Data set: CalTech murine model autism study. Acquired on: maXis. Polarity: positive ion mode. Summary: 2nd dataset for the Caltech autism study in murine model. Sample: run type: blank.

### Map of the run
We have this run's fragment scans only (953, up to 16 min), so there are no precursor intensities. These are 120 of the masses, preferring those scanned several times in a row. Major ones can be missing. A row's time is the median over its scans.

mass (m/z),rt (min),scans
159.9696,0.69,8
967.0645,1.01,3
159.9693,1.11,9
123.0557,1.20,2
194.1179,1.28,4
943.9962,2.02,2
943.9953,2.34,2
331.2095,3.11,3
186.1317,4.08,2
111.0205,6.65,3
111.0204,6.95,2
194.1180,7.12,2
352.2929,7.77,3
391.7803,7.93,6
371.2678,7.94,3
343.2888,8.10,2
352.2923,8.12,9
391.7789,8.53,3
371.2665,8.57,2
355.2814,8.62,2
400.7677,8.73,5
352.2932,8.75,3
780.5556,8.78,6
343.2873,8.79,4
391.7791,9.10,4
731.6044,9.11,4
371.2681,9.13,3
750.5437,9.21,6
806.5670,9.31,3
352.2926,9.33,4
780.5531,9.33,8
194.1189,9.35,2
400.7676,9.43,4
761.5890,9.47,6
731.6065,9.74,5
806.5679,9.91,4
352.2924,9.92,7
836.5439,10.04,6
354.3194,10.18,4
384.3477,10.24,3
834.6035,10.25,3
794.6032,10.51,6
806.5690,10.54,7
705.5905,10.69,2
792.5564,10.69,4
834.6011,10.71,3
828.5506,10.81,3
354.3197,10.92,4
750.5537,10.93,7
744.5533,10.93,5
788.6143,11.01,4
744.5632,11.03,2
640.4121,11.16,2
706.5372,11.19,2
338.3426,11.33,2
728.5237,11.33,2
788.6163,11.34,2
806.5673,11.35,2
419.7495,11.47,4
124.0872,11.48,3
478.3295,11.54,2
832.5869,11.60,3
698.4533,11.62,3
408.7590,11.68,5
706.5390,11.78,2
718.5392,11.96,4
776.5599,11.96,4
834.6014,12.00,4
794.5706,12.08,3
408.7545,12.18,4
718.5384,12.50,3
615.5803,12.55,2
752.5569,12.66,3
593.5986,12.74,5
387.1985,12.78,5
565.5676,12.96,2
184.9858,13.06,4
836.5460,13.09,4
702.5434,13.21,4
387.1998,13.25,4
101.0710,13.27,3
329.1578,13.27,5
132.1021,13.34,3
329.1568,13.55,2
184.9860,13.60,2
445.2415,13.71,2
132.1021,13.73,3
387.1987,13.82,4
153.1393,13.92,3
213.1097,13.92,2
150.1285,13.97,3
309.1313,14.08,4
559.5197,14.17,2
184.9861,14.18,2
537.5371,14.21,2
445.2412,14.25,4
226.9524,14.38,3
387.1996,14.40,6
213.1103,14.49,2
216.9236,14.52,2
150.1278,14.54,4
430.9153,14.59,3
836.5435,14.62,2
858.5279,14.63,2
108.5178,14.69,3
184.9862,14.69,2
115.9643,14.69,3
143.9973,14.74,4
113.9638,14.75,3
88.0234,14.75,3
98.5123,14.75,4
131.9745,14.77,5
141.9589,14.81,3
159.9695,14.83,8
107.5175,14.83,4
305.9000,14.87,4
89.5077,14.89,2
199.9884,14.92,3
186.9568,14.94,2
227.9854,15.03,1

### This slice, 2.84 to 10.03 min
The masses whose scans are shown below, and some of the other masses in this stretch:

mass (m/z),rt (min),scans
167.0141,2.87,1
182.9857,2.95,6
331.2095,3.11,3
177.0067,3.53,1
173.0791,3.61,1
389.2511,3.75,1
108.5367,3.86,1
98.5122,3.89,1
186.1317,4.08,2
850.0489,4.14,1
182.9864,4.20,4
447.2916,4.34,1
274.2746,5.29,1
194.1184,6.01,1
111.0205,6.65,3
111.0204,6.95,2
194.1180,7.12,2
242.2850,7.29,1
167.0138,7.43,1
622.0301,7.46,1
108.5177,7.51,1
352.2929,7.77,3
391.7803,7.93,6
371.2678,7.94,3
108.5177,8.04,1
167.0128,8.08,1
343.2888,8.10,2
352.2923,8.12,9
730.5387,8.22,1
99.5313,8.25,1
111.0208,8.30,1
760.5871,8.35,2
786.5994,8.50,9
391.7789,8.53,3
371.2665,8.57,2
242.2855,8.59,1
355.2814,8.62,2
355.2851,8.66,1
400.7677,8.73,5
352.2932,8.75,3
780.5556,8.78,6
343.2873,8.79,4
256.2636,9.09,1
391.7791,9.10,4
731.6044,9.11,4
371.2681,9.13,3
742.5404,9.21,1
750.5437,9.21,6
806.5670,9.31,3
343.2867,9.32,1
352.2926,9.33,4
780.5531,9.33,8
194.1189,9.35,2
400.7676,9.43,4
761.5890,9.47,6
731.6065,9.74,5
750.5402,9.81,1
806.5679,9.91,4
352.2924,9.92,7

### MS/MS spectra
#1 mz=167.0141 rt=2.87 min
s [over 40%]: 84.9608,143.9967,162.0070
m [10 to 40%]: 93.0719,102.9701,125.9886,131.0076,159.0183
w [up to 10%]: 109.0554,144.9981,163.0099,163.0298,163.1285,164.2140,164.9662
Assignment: Reads as manganese adduct ion (MnC6H10NO+). Confidence 0.63.

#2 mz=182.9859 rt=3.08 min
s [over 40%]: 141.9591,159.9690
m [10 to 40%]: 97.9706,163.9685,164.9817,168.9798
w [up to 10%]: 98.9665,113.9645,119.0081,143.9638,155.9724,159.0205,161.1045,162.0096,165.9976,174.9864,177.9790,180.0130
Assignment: Likely inorganic or metal-containing ion. A better scan would help confirm this. Confidence 0.78.

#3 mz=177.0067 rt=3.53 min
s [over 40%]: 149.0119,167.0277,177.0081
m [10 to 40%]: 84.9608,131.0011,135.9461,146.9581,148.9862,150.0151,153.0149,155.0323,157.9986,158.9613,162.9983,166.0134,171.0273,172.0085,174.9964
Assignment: Neutral losses: CO to 149.0119, CH2O2 to 131.0011.

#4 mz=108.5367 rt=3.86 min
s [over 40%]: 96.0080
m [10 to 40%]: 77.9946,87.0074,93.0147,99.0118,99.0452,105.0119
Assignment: No annotation.

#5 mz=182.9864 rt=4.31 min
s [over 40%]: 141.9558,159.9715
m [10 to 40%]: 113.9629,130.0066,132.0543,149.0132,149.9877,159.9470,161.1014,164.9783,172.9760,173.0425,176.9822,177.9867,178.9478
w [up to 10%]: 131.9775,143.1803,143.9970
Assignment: Likely inorganic or metal-containing ion. A better scan would help confirm this. Confidence 0.71.

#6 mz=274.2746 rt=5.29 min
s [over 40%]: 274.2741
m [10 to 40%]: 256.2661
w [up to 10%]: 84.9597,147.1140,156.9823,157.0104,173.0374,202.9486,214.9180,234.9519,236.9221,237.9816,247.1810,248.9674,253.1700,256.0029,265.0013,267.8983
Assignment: Best ion formula, uncertain: C16H36NO2+. A better scan would help confirm this.

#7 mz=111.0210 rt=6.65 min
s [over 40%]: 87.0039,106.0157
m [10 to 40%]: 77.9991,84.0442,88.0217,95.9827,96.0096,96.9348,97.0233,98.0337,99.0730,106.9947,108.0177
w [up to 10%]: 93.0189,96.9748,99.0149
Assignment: No annotation.

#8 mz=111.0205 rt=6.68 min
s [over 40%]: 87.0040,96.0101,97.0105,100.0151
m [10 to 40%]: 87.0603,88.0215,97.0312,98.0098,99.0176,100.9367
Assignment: Best ion formula, uncertain: C2H8O3P+. A better scan would help confirm this. Some main peaks are unassigned, so the spectrum may be mixed.

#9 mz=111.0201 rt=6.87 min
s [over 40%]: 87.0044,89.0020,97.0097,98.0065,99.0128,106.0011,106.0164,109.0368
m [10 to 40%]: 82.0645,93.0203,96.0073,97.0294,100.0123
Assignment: Best ion formula, uncertain: C2H8O3P+. A better scan would help confirm this. Some main peaks are unassigned, so the spectrum may be mixed.

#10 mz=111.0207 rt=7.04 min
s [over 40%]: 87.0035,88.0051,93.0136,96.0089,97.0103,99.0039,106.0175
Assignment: Best ion formula, uncertain: C2H8O3P+. A better scan would help confirm this. Some main peaks are unassigned, so the spectrum may be mixed.

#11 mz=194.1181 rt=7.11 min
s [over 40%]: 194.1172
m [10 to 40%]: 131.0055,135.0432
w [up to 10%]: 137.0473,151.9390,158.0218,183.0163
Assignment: Best ion formula, uncertain: C11H16NO2+.

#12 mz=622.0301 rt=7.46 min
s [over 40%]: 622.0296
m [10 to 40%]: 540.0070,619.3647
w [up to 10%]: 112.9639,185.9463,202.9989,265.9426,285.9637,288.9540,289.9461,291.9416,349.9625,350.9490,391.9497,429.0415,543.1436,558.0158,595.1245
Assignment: Neutral losses: CH2O2 + H2O to 558.0158.

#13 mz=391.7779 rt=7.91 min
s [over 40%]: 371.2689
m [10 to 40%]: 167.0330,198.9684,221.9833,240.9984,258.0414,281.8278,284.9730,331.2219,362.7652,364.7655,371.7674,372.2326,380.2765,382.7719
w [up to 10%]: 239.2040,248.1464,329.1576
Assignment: Neutral losses: HCN to 364.7655.

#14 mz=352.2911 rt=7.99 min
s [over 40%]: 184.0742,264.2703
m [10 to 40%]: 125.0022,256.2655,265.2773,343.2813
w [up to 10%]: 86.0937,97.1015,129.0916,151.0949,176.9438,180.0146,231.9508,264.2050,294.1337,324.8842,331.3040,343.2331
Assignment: Unassigned.

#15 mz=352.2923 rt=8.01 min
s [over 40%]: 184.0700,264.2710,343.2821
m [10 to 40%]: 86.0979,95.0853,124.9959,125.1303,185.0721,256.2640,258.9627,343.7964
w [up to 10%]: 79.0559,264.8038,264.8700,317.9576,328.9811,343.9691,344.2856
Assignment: Unassigned.

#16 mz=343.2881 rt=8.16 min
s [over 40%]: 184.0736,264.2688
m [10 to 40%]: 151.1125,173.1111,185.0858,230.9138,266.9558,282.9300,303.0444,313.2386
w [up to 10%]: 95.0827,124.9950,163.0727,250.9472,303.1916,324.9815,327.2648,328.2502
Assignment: Not annotated.

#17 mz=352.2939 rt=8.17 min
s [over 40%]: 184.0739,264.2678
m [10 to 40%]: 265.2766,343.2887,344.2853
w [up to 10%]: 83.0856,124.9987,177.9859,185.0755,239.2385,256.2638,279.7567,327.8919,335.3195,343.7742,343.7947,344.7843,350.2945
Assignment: Candidate ion formulas, none certain: C20H38N3O2+, score 0.11.

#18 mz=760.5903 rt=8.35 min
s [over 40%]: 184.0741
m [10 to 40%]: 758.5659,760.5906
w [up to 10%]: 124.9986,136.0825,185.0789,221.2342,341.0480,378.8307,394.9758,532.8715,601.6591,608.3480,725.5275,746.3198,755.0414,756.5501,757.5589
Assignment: Best ion formula, uncertain: C42H83NO8P+. Confidence 0.74.

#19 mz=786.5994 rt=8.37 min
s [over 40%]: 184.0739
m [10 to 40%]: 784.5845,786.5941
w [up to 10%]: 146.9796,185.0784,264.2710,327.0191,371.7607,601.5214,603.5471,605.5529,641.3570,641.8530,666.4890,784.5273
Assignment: The ion is C44H85NO8P+. Confidence 0.97. Class: Glycerophospholipids. A better scan would help confirm this.

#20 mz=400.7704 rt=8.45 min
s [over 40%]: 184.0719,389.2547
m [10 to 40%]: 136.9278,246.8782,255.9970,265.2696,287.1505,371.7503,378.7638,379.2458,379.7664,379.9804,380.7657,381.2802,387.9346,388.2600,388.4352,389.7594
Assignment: Neutral losses: HF to 380.7657.

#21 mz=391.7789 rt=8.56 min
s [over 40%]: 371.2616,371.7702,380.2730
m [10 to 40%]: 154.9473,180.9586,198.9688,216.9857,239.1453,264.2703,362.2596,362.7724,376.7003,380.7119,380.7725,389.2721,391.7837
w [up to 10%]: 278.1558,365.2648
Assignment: Neutral losses: HF to 371.7702.

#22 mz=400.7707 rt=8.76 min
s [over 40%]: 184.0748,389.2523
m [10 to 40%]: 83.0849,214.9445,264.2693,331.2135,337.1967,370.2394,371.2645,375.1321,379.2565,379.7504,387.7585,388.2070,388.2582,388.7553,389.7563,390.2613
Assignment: Unassigned.

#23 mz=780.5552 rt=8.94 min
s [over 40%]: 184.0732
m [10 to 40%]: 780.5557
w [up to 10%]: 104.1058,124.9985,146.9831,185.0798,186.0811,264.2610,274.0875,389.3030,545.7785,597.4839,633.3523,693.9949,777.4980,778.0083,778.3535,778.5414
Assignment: C44H79NO8P+; most likely C44H78NO8P as [M+H]+. No structure assigned. Confidence 0.78. Class: Glycerophospholipids.

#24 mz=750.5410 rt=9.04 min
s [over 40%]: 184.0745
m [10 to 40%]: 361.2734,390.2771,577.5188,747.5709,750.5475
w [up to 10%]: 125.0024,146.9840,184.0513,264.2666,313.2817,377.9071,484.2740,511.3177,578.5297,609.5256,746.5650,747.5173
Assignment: Best ion formula, uncertain: C43H77NO7P+. Confidence 0.75.

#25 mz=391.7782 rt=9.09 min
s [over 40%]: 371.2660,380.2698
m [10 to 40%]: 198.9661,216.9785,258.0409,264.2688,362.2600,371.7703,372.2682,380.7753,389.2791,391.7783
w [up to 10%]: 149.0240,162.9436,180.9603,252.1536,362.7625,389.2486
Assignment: Neutral losses: HF to 371.7703.

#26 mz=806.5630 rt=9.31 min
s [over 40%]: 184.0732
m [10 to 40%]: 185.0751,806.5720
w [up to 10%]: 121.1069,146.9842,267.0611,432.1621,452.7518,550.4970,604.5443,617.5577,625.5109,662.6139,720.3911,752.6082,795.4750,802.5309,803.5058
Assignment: Likely the lipid PC 38:6 (C46H80NO8P, [M+H]+). Confidence 0.75.

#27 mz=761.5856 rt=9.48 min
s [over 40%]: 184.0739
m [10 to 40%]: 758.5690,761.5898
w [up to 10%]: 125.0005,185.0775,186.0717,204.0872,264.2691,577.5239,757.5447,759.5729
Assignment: Tentatively the lipid PC 34:1 (C42H82NO8P, [M+H]+). The selected precursor is its M+1 isotope peak. Confidence 0.61.

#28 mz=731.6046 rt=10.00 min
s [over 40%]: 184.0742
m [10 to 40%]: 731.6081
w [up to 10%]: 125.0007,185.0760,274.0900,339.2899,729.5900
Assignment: Fragments are those of a sphingomyelin. Mass fits SM 36:1;O2, C41H83N2O6P, as [M+H]+. Only the total of carbons and double bonds is known.

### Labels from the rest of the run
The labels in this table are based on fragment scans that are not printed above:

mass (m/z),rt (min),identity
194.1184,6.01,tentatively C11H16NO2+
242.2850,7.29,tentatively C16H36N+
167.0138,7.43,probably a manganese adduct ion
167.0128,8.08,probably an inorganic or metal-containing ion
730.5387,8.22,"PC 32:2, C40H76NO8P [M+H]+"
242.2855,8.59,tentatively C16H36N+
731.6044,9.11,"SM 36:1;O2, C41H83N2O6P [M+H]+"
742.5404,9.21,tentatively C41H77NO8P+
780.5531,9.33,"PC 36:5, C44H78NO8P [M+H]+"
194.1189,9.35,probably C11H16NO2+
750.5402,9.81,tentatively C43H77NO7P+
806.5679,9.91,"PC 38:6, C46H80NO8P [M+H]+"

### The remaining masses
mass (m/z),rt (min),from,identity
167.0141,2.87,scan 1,probably a manganese adduct ion
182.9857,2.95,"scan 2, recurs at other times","probably an inorganic or metal-containing ion (perhaps background, or a peak's tail)"
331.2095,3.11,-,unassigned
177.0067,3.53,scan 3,unassigned
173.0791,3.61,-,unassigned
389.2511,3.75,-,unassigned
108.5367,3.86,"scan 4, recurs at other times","unassigned (perhaps background, or a peak's tail)"
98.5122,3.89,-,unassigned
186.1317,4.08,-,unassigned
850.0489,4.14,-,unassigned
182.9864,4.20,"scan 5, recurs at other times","probably an inorganic or metal-containing ion (perhaps background, or a peak's tail)"
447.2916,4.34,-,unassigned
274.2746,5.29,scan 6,tentatively C16H36NO2+
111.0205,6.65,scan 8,tentatively C2H8O3P+ (the spectrum may be mixed)
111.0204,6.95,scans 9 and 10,tentatively C2H8O3P+ (the spectrum may be mixed)
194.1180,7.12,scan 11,tentatively C11H16NO2+
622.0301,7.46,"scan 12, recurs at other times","unassigned (perhaps background, or a peak's tail)"
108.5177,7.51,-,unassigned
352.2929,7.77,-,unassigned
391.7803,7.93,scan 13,unassigned
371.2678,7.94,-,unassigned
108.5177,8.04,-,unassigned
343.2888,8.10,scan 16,unassigned
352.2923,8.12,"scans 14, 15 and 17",unassigned
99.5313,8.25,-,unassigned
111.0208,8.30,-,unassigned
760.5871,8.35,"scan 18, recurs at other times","tentatively C42H83NO8P+ (perhaps background, or a peak's tail)"
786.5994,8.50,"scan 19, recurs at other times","probably C44H85NO8P+ (perhaps background, or a peak's tail)"
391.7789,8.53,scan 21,unassigned
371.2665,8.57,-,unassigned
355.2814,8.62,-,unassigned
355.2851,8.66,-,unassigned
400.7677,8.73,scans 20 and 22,unassigned
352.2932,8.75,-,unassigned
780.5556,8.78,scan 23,probably C44H78NO8P [M+H]+
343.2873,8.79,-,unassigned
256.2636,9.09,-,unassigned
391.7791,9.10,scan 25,unassigned
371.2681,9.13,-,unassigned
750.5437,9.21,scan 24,tentatively C43H77NO7P+
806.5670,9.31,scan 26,"likely PC 38:6, C46H80NO8P [M+H]+"
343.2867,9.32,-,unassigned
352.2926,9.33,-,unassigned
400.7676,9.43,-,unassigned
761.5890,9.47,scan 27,perhaps an isotope peak of C42H83NO8P+
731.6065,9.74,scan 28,"SM 36:1;O2, C41H83N2O6P [M+H]+"
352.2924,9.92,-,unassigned